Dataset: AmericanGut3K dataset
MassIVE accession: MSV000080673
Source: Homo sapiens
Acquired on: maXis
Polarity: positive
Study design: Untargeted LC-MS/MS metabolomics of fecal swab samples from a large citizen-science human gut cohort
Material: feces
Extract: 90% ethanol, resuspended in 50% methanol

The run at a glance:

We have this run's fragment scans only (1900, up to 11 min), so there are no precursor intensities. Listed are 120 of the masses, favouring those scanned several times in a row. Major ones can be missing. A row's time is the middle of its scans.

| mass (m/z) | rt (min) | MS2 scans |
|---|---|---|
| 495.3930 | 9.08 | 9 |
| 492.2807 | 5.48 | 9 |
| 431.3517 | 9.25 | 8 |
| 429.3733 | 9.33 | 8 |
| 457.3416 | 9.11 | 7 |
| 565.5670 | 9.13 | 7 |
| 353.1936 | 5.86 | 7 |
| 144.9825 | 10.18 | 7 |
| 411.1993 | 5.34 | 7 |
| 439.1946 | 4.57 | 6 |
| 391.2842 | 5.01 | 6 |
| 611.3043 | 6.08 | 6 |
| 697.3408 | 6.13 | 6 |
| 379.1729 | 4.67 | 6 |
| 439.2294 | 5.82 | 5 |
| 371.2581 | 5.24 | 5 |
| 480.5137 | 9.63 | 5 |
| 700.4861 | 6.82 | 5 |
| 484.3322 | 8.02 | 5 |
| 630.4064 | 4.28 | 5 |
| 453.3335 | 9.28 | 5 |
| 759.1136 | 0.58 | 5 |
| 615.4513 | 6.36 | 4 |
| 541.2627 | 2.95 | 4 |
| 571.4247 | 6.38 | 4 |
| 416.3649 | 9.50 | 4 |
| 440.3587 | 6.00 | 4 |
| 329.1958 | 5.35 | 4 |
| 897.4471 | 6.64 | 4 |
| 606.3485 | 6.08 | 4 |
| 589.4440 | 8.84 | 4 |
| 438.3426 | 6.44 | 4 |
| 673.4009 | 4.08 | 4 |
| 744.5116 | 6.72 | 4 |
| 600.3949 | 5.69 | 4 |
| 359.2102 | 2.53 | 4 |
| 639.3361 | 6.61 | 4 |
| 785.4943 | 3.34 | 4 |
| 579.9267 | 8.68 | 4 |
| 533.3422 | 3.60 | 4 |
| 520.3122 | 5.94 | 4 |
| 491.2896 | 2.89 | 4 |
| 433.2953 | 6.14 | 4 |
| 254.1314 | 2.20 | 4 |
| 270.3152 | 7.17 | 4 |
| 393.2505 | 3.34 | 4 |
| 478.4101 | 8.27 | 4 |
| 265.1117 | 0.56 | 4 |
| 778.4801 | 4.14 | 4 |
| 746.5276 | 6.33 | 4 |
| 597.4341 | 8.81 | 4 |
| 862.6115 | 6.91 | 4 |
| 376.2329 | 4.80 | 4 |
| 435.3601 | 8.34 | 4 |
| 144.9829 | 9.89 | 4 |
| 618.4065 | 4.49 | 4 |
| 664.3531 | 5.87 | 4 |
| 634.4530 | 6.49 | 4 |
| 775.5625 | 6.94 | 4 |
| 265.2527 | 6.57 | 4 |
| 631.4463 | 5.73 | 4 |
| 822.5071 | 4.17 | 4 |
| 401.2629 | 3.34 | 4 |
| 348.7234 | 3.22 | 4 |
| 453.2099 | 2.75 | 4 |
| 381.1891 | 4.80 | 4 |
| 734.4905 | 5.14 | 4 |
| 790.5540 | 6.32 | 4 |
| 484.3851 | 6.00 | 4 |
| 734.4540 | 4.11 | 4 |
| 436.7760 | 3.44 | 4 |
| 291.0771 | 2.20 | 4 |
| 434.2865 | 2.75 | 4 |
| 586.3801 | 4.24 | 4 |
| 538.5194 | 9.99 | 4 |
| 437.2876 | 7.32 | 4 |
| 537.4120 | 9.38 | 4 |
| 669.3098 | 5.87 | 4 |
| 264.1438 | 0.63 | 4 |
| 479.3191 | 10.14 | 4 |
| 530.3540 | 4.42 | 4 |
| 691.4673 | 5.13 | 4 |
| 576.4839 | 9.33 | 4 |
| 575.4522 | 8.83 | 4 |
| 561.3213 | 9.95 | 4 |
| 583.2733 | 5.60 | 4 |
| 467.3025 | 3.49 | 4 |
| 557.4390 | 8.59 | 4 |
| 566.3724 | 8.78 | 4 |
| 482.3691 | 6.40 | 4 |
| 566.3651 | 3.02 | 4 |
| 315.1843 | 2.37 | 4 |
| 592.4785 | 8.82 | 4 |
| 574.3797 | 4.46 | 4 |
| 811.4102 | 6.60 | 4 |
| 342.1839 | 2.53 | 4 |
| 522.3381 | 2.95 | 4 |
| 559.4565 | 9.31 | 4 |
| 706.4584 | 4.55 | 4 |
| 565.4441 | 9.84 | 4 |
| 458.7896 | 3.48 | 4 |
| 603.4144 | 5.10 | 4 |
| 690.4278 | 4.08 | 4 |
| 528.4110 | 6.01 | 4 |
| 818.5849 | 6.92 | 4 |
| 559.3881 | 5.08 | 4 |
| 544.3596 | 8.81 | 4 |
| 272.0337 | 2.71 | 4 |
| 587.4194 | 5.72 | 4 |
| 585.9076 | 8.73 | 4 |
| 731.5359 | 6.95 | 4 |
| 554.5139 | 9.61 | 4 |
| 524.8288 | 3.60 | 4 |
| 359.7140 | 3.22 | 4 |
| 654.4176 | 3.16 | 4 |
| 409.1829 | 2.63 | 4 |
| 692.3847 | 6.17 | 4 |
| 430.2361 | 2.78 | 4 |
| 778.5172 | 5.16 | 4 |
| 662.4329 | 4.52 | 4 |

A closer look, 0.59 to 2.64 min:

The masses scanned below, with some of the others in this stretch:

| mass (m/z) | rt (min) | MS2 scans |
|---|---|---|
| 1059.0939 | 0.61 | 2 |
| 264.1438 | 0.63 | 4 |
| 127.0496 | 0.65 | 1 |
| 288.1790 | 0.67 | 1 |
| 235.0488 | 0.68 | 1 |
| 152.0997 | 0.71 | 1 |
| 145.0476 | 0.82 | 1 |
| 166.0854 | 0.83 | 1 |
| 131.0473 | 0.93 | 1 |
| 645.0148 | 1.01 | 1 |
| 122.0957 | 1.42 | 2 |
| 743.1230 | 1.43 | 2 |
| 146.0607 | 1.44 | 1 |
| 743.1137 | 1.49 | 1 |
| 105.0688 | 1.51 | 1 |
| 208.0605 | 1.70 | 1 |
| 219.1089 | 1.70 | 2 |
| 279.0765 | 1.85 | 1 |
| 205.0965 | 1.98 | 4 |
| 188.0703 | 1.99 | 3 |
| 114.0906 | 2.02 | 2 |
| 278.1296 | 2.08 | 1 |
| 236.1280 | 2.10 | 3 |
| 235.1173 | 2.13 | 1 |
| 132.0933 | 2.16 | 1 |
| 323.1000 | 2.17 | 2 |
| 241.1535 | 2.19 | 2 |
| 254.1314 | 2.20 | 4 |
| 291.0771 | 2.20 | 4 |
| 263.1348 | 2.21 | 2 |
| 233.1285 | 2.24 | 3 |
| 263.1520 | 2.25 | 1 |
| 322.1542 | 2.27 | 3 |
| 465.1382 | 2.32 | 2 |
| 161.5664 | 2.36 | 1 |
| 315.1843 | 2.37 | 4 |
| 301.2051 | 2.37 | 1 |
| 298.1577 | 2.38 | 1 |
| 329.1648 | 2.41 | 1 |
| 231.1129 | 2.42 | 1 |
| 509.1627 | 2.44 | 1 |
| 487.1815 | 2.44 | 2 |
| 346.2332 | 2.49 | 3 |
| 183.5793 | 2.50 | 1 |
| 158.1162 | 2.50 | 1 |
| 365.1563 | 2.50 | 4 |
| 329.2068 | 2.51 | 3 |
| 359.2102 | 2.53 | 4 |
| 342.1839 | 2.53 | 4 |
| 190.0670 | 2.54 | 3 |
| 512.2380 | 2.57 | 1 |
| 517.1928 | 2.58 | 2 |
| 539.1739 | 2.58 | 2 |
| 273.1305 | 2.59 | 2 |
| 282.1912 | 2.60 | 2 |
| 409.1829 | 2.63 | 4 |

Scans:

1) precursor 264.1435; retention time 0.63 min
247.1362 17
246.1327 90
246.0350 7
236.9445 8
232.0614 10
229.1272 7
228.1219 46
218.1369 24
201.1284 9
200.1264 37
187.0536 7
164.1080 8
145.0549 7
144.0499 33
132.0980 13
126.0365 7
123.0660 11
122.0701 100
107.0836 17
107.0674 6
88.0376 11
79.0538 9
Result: The ion is C11H22NO6+. A better scan would help confirm this.

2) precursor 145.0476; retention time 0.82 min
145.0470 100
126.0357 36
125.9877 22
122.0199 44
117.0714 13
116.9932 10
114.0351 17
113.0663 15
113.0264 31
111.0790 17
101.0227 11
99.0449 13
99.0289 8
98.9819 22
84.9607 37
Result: Fragments with one fitting formula: 101.0227 C4H5O3+.

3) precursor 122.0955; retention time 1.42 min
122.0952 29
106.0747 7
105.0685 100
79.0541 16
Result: Tentative composition C8H12N+. A better scan would help confirm this.

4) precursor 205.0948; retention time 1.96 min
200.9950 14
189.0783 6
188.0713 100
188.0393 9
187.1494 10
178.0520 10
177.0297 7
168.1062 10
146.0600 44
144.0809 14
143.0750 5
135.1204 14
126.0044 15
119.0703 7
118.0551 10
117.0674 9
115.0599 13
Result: Not annotated.

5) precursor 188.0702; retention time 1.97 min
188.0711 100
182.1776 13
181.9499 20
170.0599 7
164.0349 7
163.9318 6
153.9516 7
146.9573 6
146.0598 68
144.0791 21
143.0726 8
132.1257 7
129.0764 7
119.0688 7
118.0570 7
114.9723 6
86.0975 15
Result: The ion is C11H10NO2+.

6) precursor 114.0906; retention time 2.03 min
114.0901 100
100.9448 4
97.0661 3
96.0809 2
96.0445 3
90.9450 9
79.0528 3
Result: Likely formula C6H11NO ([M+H]+, ion C6H12NO+).

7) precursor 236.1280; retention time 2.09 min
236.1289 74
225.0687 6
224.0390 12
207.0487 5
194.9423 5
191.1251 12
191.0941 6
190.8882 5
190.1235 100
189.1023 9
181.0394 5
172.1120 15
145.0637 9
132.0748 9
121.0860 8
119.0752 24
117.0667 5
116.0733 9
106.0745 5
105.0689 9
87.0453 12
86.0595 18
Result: Tentatively 4-hydroxy-1-(2-phenylethyl)pyrrolidine-2-carboxylic acid, O=C(O)C1CC(O)CN1CCc1ccccc1 (C13H17NO3, [M+H]+). Estimated probability 0.52.
Ranked candidates for C13H17NO3 [M+H]+:
  4-hydroxy-1-(2-phenylethyl)pyrrolidine-2-carboxylic acid, O=C(O)C1CC(O)CN1CCc1ccccc1: 52%
  other: 48%
Fragment ions:
  86.0595 C4H8NO+ loss of C9H10O2
  105.0689 C8H9+ loss of C5H9NO3
  121.0860 C5H13O3+ loss of C8H5N
  145.0637 C10H9O+ loss of C3H9NO2
  172.1120 C12H14N+ loss of CH2O2 + H2O
  190.1235 C12H16NO+ loss of CH2O2
  236.1289 C13H18NO3+ precursor

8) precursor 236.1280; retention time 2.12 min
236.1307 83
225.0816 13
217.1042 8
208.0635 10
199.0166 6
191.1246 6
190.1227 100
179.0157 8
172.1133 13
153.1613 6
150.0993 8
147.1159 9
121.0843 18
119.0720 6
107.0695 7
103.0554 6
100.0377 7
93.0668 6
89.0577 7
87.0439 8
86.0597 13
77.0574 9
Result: Candidate ion formulas, none certain: C13H18NO3+ 0.73. The first would be C13H17NO3 as [M+H]+. Assuming C13H18NO3+: peaks explained: 190.1227 C12H16NO+, 147.1159 C11H15+, 107.0695 C4H11O3+, 87.0439 C4H7O2+, 86.0597 C4H8NO+. Neutral losses: CH2O2 to 190.1227.

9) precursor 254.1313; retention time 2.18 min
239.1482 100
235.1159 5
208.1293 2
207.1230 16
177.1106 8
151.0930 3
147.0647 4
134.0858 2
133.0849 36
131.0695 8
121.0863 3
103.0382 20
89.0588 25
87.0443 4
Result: Unknown.

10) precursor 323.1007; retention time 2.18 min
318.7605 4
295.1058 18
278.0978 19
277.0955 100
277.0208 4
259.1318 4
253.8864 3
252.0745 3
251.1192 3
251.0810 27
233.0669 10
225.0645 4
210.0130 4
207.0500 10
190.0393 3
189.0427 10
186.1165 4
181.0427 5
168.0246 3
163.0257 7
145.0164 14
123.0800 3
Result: Tentative composition C18H15N2O4+. A better scan would help confirm this. Estimated probability 0.75.
Fragment ions:
  251.0810 C15H11N2O2+ loss of C3H4O2
  277.0955 C17H13N2O2+ loss of CH2O2
  295.1058 C17H15N2O3+ loss of CO

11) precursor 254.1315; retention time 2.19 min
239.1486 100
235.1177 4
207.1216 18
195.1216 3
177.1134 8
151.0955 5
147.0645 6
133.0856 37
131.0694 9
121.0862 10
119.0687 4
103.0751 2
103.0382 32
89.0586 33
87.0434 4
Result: No confident match or formula.

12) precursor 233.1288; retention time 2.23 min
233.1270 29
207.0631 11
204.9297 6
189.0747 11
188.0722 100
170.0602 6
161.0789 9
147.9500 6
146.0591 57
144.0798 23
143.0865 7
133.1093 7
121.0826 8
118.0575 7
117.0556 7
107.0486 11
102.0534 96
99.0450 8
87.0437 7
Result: The ion is C13H17N2O2+. A better scan would help confirm this.

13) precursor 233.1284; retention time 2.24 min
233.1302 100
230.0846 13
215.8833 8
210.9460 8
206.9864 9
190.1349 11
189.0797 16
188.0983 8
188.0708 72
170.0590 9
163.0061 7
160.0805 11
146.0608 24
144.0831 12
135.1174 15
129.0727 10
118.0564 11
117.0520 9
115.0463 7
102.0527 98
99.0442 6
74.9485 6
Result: Neutral losses: C2H7N to 188.0708. Fragments with one fitting formula: 135.1174 C10H15+, 99.0442 C5H7O2+.

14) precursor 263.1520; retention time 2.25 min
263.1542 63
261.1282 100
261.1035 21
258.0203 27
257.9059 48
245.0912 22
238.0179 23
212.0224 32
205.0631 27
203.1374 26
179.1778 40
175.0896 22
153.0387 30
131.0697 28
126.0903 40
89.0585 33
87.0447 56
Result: Fragments with one fitting formula: 89.0585 C4H9O2+, 87.0447 C4H7O2+.

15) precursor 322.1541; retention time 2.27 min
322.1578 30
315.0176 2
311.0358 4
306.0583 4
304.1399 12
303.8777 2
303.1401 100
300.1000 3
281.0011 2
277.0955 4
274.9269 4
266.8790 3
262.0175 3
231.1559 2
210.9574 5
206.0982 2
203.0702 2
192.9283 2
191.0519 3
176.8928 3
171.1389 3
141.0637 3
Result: Tentative composition C19H20N3O2+. A better scan would help confirm this.

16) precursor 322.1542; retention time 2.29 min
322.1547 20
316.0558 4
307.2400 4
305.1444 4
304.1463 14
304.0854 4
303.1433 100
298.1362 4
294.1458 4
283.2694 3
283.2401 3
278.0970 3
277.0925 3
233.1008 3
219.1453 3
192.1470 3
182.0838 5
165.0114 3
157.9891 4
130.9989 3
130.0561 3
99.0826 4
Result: Tentative composition C19H20N3O2+. A better scan would help confirm this.

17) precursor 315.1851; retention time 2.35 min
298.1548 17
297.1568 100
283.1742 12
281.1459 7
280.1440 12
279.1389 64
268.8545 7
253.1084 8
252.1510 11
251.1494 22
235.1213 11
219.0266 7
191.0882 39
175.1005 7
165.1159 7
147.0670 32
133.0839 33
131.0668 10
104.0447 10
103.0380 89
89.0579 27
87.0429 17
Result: Fragments with one fitting formula: 103.0380 C4H7O3+, 87.0429 C4H7O2+.

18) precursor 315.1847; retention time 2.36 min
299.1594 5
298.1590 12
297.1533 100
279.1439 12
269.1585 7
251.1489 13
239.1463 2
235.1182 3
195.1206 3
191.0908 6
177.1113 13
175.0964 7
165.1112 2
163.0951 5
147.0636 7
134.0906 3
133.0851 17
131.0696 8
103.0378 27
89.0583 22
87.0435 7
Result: Reads as magnesium adduct ion (MgC15H31O3S+). Estimated probability 0.50.

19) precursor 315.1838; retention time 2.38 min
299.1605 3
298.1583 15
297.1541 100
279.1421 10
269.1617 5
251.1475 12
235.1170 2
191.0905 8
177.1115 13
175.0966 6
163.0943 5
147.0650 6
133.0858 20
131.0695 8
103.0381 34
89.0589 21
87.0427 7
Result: Reads as magnesium adduct ion (MgC15H31O3S+). Estimated probability 0.50.

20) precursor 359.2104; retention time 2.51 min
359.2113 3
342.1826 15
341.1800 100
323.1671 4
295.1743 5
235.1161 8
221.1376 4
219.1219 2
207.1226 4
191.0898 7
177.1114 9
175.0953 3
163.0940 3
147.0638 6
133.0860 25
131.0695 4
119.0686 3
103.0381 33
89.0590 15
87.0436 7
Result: Reads as magnesium adduct ion (MgC17H35O4S+). Estimated probability 0.81.

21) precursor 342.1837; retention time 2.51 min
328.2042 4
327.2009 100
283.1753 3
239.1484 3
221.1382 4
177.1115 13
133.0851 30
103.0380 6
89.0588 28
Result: Reads as magnesium adduct ion (MgC18H28N3S+). Estimated probability 0.64.

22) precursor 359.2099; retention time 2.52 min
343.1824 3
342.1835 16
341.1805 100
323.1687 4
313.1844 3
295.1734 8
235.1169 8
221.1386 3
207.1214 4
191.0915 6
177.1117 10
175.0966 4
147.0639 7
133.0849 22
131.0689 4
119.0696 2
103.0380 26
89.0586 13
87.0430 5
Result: Reads as magnesium adduct ion (MgC17H35O4S+). Estimated probability 0.81.

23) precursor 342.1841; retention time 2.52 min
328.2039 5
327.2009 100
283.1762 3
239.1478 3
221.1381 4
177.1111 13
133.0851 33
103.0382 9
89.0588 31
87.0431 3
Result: Reads as magnesium adduct ion (MgC18H28N3S+). Estimated probability 0.64.

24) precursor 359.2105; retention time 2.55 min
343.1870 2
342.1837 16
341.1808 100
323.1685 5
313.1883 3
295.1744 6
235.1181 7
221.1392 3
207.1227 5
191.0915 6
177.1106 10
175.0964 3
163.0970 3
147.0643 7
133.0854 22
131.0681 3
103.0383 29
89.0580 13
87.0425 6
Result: Reads as magnesium adduct ion (MgC17H35O4S+). Estimated probability 0.81.

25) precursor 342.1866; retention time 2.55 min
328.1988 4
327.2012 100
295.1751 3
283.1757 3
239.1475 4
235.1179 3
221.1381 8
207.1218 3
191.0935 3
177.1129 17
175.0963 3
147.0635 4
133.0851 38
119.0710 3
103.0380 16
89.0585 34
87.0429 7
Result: Reads as magnesium adduct ion (MgC18H28N3S+). Estimated probability 0.64.

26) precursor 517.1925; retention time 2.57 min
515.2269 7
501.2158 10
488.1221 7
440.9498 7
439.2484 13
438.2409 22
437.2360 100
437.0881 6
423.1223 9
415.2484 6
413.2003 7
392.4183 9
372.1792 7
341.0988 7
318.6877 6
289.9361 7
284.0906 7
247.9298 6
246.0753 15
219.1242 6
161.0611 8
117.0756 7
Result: Tentative composition C18H38NaO13S+. This ion alone may not settle the call. Estimated probability 0.63.
Fragment ions:
  413.2003 C17H33O11+
  437.2360 C18H38NaO10+ loss of SO3

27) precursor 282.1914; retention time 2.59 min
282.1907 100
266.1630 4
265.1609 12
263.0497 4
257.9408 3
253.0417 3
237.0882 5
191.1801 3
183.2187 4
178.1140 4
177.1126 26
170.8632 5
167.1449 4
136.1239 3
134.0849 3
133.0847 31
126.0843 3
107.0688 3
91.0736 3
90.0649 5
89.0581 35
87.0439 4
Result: Tentative composition C12H28NO6+. A better scan would help confirm this.

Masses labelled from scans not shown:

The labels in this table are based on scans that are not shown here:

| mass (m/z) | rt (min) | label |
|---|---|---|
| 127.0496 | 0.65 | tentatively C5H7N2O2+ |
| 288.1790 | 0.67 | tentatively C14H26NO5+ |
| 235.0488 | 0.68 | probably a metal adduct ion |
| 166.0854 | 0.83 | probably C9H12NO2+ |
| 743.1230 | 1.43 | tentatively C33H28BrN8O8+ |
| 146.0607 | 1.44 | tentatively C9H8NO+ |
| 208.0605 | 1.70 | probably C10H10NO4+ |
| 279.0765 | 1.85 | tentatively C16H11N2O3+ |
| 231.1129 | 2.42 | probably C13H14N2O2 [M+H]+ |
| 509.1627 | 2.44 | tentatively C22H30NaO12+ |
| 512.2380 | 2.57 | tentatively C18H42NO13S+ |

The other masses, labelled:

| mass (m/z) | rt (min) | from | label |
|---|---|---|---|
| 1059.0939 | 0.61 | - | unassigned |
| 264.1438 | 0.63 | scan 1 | probably C11H22NO6+ |
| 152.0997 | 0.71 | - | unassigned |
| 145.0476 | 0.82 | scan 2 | unassigned |
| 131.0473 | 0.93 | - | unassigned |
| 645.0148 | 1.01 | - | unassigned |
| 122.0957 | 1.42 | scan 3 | tentatively C8H12N+ |
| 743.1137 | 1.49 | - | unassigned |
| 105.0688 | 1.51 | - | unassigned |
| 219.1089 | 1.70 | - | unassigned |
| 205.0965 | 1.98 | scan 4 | unassigned |
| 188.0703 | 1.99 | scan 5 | probably C11H10NO2+ |
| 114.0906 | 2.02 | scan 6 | probably C6H11NO [M+H]+ |
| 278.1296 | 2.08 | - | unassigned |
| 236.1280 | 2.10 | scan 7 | tentatively 4-hydroxy-1-(2-phenylethyl)pyrrolidine-2-carboxylic acid, C13H17NO3 [M+H]+ |
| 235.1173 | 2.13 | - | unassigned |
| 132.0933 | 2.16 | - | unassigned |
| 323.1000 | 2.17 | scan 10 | tentatively C18H15N2O4+ |
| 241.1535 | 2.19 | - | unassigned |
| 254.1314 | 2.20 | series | likely a PEG-type polymer or detergent, in a series 44.026 Da apart in neutral mass |
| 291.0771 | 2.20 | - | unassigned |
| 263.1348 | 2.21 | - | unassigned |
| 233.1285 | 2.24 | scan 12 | probably C13H17N2O2+ |
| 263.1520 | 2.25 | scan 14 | unassigned |
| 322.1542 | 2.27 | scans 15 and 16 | tentatively C19H20N3O2+ |
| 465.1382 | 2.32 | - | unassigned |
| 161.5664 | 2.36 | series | likely a PEG-type polymer or detergent, in a series 44.026 Da apart in neutral mass |
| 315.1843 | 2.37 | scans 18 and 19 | probably a magnesium adduct ion |
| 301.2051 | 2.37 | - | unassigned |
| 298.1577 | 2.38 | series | likely a PEG-type polymer or detergent, in a series 44.026 Da apart in neutral mass |
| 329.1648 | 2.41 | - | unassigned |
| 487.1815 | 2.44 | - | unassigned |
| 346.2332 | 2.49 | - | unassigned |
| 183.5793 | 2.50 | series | likely a PEG-type polymer or detergent, in a series 44.026 Da apart in neutral mass |
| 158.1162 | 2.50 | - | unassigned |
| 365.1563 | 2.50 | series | likely a PEG-type polymer or detergent, in a series 44.026 Da apart in neutral mass |
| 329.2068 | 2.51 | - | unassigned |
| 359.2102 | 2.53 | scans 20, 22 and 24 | probably a magnesium adduct ion |
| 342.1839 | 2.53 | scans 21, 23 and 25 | probably a magnesium adduct ion, in a PEG-type series, so probably a contaminant |
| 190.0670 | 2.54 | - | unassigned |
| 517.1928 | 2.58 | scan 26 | tentatively C18H38NaO13S+ |
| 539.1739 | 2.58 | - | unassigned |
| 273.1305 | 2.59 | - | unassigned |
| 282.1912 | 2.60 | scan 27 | tentatively C12H28NO6+ |
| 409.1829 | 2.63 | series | likely a PEG-type polymer or detergent, in a series 44.026 Da apart in neutral mass |